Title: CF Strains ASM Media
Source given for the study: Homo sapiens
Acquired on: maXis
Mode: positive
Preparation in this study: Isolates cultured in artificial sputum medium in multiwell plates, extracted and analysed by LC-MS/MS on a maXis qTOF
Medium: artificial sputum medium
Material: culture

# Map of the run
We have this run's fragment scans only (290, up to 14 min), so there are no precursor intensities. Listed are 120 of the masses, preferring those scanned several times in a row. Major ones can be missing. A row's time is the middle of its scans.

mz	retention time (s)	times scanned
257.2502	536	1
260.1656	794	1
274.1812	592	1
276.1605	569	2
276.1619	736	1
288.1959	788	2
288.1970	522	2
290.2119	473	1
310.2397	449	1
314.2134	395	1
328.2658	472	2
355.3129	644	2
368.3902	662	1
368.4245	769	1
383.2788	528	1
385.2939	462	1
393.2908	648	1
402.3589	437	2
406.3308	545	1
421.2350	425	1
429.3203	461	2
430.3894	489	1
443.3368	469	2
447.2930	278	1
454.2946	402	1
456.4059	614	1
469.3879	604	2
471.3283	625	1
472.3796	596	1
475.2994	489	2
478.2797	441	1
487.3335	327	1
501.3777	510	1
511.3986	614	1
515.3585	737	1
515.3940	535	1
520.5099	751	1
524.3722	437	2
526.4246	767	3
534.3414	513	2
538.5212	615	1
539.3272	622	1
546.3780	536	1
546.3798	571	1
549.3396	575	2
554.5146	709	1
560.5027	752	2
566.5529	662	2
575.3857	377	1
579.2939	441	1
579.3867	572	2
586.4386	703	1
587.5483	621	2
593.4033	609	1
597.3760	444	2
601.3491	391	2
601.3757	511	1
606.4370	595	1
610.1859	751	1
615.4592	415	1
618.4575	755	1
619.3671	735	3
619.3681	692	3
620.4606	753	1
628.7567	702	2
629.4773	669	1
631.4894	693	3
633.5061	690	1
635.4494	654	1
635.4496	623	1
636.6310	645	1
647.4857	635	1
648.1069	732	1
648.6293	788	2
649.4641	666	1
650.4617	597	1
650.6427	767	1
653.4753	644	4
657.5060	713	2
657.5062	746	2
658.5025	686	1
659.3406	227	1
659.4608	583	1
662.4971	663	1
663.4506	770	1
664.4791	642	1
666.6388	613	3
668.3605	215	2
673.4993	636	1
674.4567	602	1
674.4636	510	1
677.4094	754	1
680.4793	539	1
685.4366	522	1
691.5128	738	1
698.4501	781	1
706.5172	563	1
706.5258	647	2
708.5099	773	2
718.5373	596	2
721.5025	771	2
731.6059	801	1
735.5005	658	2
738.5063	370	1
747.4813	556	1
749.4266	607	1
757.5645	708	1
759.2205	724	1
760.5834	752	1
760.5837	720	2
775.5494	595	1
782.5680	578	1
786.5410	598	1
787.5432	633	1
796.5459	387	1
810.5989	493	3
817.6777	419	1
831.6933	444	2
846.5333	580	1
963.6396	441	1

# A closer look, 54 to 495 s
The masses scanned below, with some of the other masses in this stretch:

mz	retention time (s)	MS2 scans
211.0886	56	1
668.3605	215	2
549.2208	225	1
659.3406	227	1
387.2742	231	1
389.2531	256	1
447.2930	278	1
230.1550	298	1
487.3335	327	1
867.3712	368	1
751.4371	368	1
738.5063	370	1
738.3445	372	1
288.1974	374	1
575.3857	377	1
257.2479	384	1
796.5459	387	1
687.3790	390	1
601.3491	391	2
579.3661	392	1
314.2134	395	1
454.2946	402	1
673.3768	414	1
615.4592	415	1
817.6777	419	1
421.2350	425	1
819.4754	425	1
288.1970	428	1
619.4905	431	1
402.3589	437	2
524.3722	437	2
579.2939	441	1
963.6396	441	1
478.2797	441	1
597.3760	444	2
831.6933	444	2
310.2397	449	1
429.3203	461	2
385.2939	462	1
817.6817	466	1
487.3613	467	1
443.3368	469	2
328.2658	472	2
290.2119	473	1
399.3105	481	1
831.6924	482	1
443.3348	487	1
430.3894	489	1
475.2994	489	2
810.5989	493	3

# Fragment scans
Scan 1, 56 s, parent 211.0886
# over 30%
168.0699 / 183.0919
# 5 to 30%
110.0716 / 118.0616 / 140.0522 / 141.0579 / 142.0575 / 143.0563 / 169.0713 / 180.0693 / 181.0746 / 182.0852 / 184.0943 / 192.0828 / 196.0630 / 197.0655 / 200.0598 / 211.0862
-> Ion formula C13H11N2O+; adduct and structure open. This scan alone may not settle the call. Some main peaks are unassigned, so the spectrum may be mixed.

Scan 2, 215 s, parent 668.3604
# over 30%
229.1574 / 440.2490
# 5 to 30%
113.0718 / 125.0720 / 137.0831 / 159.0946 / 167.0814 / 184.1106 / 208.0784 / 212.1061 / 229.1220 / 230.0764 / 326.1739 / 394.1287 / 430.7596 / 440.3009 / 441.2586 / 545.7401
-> Likely formula C30H49N7O10 ([M+H]+, ion C30H50N7O10+). Confidence 0.86. Class: Peptidomimetics. This scan alone may not settle the call.
Fragment ions:
- 394.1287: C11H20N7O9+
- 230.0764: C8H12N3O5+
- 229.1220: C15H17O2+
- 212.1061: C14H14NO+
- 184.1106: C13H14N+
- 167.0814: C8H11N2O2+
- 137.0831: C6H9N4+
- 125.0720: C6H9N2O+
- 113.0718: C5H9N2O+

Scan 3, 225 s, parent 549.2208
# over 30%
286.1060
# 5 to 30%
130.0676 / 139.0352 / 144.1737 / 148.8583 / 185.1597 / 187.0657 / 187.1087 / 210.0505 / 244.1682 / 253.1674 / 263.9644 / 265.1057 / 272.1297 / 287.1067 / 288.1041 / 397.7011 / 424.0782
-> Best ion formula, uncertain: C28H34N2NaO8+. Another ion of the same compound would help confirm this. Confidence 0.69.
Fragment ions:
- 272.1297: C16H18NO3+
- 253.1674: C15H22N2Na+
- 144.1737: C9H22N+
- 139.0352: C2H7N2O5+

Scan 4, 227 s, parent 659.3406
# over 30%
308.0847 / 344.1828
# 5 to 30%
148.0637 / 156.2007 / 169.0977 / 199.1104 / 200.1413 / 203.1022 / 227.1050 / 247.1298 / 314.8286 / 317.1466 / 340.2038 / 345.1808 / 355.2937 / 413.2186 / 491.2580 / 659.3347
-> Likely formula C32H46N6O9 ([M+H]+, ion C32H47N6O9+). Confidence 0.91. Class: Carboxylic acids and derivatives. This scan alone may not settle the call.
Possible structures for C32H46N6O9 [M+H]+ (probability):
- CC(N)C(=O)N1CCCC1C(=O)NC(Cc1ccccc1)C(=O)N1CCCC1C(=O)NC(CCC(=O)O)C(=O)NC(C(=O)O)C(C)C (in silico): 0.21
- not listed: 0.79
Fragment ions:
- 659.3347: C32H47N6O9+ precursor
- 355.2937: C20H39N2O3+
- 317.1466: C12H21N4O6+
- 308.0847: C8H14N5O8+
- 203.1022: C8H15N2O4+
- 169.0977: C8H13N2O2+

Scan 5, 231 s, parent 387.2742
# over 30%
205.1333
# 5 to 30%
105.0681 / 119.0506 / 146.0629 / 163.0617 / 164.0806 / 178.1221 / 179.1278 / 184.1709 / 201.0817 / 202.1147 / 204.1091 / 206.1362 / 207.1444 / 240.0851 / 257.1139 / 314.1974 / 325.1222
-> Best ion formula, uncertain: C20H36N4NaO2+. This scan alone may not settle the call. Confidence 0.76.
Fragment ions:
- 205.1333: C12H17N2O+
- 204.1091: C9H15N3NaO+
- 184.1709: C11H22NO+
- 178.1221: C11H16NO+
- 163.0617: C7H7N4O+

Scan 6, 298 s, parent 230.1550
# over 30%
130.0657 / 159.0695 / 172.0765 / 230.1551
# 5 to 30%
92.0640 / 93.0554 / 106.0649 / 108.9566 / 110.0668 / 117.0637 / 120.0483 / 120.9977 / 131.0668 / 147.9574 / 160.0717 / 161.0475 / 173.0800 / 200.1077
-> Ion formula C15H20NO+; adduct and structure open. This scan alone may not settle the call. Some main peaks are unassigned, so the spectrum may be mixed.

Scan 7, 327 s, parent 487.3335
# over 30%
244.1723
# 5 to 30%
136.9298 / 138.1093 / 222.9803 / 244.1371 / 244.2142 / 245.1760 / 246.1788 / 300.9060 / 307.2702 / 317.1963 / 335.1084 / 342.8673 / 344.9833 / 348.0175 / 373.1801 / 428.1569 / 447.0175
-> Ion formula C32H43N2O2+; adduct and structure open. This scan alone may not settle the call. Some main peaks are unassigned, so the spectrum may be mixed.

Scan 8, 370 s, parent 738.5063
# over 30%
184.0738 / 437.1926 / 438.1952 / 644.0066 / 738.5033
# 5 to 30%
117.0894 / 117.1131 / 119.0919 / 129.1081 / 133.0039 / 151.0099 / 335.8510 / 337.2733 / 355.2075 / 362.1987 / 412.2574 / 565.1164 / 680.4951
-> Best ion formula, uncertain: C41H73NO8P+.

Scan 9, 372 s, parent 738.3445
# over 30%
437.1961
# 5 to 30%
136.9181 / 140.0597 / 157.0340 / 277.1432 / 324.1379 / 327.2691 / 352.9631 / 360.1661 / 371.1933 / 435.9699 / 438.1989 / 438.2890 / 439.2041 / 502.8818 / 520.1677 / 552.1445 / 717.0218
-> Ranked ion formulas (unconfirmed): C33H57NO15P+, score 0.20.

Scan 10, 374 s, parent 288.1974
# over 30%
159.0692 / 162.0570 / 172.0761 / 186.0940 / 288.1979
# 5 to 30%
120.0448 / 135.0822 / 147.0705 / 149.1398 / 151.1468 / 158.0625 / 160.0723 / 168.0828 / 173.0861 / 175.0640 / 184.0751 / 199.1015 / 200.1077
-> Ion formula C18H26NO2+; adduct and structure open. This scan alone may not settle the call.

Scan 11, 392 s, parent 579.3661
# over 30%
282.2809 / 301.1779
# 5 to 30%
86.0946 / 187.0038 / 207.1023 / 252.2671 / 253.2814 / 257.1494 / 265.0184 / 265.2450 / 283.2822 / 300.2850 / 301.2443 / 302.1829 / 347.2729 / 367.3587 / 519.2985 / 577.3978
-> Ion formula C34H52NaO6+; adduct and structure open. This scan alone may not settle the call. Some main peaks are unassigned, so the spectrum may be mixed.

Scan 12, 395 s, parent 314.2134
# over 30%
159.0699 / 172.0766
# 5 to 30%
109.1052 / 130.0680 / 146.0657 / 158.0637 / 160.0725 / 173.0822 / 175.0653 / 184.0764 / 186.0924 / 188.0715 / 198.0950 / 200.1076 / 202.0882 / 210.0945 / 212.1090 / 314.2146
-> Ion formula C20H28NO2+; adduct and structure open. This scan alone may not settle the call. Some main peaks are unassigned, so the spectrum may be mixed.

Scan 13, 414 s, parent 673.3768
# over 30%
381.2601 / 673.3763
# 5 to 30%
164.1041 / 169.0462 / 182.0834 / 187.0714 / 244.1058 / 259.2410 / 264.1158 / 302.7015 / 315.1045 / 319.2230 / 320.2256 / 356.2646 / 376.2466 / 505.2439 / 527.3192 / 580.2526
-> Best ion formula, uncertain: C32H58NaO13+. This scan alone may not settle the call. Confidence 0.83.
Possible structures for C32H58O13 [M+Na]+ (probability):
- Rha-Rha-C10-C10, CCCCCCCC(CC(=O)O)OC(=O)CC(CCCCCCC)OC1OC(C)C(O)C(O)C1OC1OC(C)C(O)C(O)C1O: 0.28
- CCCCCC(C)C(CC(=O)O)OC(=O)CC(OC1OC(C)C(O)C(O)C1OC1OC(C)C(O)C(O)C1O)C(C)CCCCC: 0.07
- CCCCCCCC(CC(=O)O)OC(=O)CC(CCCCCCC)OC1OC(C)C(O)C(OC2OC(C)C(O)C(O)C2O)C1O: 0.06
- CC1OC(OC2C(OCCCCCCCCCC(=O)OCCCCCCCCCC(=O)O)OC(C)C(O)C2O)C(O)C(O)C1O: 0.03
- not listed: 0.56
Fragment ions:
- 673.3763: C32H58NaO13+ precursor
- 527.3192: C26H48NaO9+
- 381.2601: C20H38NaO5+
- 319.2230: C18H32NaO3+
- 315.1045: C12H20NaO8+
- 169.0462: C6H10NaO4+

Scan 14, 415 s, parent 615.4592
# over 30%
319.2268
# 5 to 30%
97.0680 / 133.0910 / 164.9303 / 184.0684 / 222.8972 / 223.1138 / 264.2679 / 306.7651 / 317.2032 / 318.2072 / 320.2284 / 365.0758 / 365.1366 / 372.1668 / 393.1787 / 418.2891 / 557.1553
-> Ion formula C36H64NaO6+; adduct and structure open. This scan alone may not settle the call.

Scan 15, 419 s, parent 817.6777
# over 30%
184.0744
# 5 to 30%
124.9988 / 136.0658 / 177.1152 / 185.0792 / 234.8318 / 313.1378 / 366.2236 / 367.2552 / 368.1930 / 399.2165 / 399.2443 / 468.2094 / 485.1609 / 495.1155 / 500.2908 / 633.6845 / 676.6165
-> Likely the lipid SM 41:1;O3 (C46H93N2O7P, [M+H]+). This scan alone may not settle the call. Confidence 0.70.

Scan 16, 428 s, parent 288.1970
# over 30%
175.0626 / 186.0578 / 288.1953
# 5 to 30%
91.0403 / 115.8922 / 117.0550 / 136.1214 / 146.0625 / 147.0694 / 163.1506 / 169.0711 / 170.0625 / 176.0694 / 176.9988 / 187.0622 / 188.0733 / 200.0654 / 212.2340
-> Best ion formula, uncertain: C18H26NO2+.

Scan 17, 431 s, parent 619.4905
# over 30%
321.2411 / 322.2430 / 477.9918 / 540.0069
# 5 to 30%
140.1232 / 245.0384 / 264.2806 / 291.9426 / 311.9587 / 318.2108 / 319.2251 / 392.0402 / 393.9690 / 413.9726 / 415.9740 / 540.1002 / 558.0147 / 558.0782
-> Ion formula C36H68NaO6+; adduct and structure open. This scan alone may not settle the call. Some main peaks are unassigned, so the spectrum may be mixed.

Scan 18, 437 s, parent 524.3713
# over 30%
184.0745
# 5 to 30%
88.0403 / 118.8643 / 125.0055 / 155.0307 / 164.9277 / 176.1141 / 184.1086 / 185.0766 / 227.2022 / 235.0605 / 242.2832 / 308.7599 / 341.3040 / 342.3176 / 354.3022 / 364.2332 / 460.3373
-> Best ion formula, uncertain: C26H55NO7P+. Confidence 0.85. Class: Glycerophospholipids.
Fragment ions:
- 354.3022: C21H40NO3+
- 342.3176: C24H40N+
- 341.3040: C21H41O3+
- 242.2832: C16H36N+
- 227.2022: C14H27O2+
- 184.1086: C6H19NO3P+
- 88.0403: C3H6NO2+

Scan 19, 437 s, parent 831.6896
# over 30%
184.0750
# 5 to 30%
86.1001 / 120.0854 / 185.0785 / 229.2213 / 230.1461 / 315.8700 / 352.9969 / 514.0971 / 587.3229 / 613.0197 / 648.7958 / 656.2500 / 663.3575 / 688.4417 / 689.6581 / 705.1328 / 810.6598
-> A weak lead: SM 42:0;O4, C47H97N2O8P, [M+H-H2O]+. This scan alone may not settle the call. Confidence 0.69.

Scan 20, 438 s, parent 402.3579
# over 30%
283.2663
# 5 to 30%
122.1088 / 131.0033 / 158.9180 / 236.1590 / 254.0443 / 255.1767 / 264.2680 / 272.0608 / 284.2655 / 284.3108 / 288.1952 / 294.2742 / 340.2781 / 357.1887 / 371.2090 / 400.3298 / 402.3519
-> Best ion formula, uncertain: C23H48NO4+. Some main peaks are unassigned, so the spectrum may be mixed.

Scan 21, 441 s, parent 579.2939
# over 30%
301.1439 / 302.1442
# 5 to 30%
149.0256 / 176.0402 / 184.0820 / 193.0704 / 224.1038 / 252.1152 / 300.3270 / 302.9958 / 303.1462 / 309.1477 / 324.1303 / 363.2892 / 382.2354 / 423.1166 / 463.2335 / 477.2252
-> Best ion formula, uncertain: C32H44NaO8+. This scan alone may not settle the call. Confidence 0.69.
Fragment ions:
- 301.1439: C18H21O4+
- 193.0704: C7H13O6+

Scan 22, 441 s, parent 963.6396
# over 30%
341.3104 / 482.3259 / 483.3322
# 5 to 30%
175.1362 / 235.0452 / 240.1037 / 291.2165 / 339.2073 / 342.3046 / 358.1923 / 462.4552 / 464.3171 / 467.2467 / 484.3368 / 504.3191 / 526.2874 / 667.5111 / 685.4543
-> Best ion formula, uncertain: C46H97N2O14P2+. This scan alone may not settle the call. Confidence 0.89.
Fragment ions:
- 685.4543: C34H71O9P2+
- 667.5111: C34H71N2O10+
- 291.2165: C15H31O5+

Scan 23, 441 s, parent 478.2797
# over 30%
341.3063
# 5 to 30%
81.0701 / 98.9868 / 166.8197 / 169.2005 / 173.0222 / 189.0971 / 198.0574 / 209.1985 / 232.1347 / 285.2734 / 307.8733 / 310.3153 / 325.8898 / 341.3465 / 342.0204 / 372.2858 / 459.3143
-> Low-mass fragments fit 81.0701 C6H9+.

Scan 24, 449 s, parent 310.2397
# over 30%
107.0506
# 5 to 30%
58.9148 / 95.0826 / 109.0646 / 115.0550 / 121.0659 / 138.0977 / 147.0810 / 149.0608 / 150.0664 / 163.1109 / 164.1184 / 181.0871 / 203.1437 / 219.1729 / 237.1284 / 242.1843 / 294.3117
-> Ion formula C18H32NO3+; adduct and structure open. This scan alone may not settle the call.

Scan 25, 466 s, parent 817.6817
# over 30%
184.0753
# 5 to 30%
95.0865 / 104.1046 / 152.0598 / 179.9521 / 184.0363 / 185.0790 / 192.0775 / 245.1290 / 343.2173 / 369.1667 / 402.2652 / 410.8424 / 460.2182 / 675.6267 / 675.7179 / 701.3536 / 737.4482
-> Likely the lipid PC O-38:2 (C46H90NO7P, [M+NH4]+). Confidence 0.74.
Fragment ions:
- 675.7179: C45H91N2O+
- 402.2652: C24H36NO4+
- 192.0775: C7H15NO3P+
- 184.0753: C12H10NO+
- 184.0363: C4H11NO5P+
- 95.0865: C7H11+

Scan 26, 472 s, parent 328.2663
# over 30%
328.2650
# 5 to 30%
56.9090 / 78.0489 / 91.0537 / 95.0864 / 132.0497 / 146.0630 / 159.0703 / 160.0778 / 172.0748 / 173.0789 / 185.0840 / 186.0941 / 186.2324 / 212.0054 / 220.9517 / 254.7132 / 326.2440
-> Ion formula C22H34NO+; adduct and structure open. This scan alone may not settle the call.

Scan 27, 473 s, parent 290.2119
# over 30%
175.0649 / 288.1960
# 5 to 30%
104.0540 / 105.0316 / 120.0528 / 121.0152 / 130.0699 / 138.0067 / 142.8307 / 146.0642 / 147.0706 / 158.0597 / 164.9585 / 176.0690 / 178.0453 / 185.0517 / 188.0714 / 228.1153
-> Best ion formula, uncertain: C18H28NO2+. Some main peaks are unassigned, so the spectrum may be mixed.

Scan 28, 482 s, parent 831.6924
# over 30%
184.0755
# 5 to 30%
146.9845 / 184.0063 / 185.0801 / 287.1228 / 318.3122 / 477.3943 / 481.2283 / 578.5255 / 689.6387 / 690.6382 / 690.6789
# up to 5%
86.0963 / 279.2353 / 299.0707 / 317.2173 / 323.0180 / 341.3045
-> Best ion formula, uncertain: C47H96N2O7P+. Confidence 0.74.
Fragment ions:
- 690.6789: C45H88NO3+
- 690.6382: C44H84NO4+
- 578.5255: C33H73NO4P+
- 341.3045: C21H41O3+
- 184.0755: C12H10NO+
- 146.9845: C4H4O4P+
- 86.0963: C5H12N+

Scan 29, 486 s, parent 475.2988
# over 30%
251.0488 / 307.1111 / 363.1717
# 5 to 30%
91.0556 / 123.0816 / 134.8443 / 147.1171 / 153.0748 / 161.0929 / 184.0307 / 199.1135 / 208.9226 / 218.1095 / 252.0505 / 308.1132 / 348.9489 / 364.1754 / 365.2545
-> Best ion formula, uncertain: C28H44O4P+.

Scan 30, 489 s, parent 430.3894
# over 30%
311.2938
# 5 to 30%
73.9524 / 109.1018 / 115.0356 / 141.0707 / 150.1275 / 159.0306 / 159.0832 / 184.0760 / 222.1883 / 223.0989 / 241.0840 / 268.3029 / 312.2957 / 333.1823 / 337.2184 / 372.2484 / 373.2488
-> Best ion formula, uncertain: C25H52NO4+.

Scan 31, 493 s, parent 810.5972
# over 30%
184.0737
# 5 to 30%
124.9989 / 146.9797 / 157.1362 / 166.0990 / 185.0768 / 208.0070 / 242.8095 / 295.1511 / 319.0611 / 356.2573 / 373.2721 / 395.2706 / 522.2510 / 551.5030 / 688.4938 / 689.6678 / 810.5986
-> Likely formula C46H84NO8P ([M+H]+, ion C46H85NO8P+). Confidence 0.81. Class: Glycerophospholipids.
Fragment ions:
- 810.5986: C46H85NO8P+ precursor
- 688.4938: C37H71NO8P+
- 551.5030: C35H67O4+
- 373.2721: C24H37O3+
- 184.0737: C5H15NO4P+
- 124.9989: C2H6O4P+

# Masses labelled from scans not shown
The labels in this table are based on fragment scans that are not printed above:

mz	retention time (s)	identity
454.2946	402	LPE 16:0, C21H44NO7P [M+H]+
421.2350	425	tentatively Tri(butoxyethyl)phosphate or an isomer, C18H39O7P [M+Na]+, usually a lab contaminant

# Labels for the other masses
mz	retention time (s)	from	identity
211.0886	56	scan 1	probably C13H11N2O+ (the spectrum may be mixed)
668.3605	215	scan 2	probably C30H49N7O10 [M+H]+
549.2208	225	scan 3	tentatively C28H34N2NaO8+
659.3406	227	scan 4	probably C32H46N6O9 [M+H]+
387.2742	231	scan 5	tentatively C20H36N4NaO2+
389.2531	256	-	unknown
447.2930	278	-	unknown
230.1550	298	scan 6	probably C15H20NO+ (the spectrum may be mixed)
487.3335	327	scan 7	probably C32H43N2O2+ (the spectrum may be mixed)
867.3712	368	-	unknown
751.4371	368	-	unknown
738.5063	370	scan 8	tentatively C41H73NO8P+
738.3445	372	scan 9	unknown
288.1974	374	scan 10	probably C18H26NO2+
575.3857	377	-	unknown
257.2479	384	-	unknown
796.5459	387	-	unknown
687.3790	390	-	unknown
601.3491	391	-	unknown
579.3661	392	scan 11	probably C34H52NaO6+ (the spectrum may be mixed)
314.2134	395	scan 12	probably C20H28NO2+ (the spectrum may be mixed)
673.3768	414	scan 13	tentatively C32H58NaO13+
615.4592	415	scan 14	probably C36H64NaO6+
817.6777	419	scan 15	likely SM 41:1;O3, C46H93N2O7P [M+H]+
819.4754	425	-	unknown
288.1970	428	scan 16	tentatively C18H26NO2+
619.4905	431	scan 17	probably C36H68NaO6+ (the spectrum may be mixed)
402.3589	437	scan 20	tentatively C23H48NO4+ (the spectrum may be mixed)
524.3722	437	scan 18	tentatively C26H55NO7P+
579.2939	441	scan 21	tentatively C32H44NaO8+
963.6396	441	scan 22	tentatively C46H97N2O14P2+
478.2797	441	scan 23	unknown
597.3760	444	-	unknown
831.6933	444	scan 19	tentatively SM 42:0;O4, C47H97N2O8P [M+H-H2O]+
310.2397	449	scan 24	probably C18H32NO3+
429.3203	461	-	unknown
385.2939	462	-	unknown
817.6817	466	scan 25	likely PC O-38:2, C46H90NO7P [M+NH4]+
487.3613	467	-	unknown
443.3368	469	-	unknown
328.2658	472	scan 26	probably C22H34NO+
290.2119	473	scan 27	tentatively C18H28NO2+ (the spectrum may be mixed)
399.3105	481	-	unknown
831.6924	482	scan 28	tentatively C47H96N2O7P+
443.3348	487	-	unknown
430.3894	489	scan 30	tentatively C25H52NO4+
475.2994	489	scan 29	tentatively C28H44O4P+
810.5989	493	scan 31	probably C46H84NO8P [M+H]+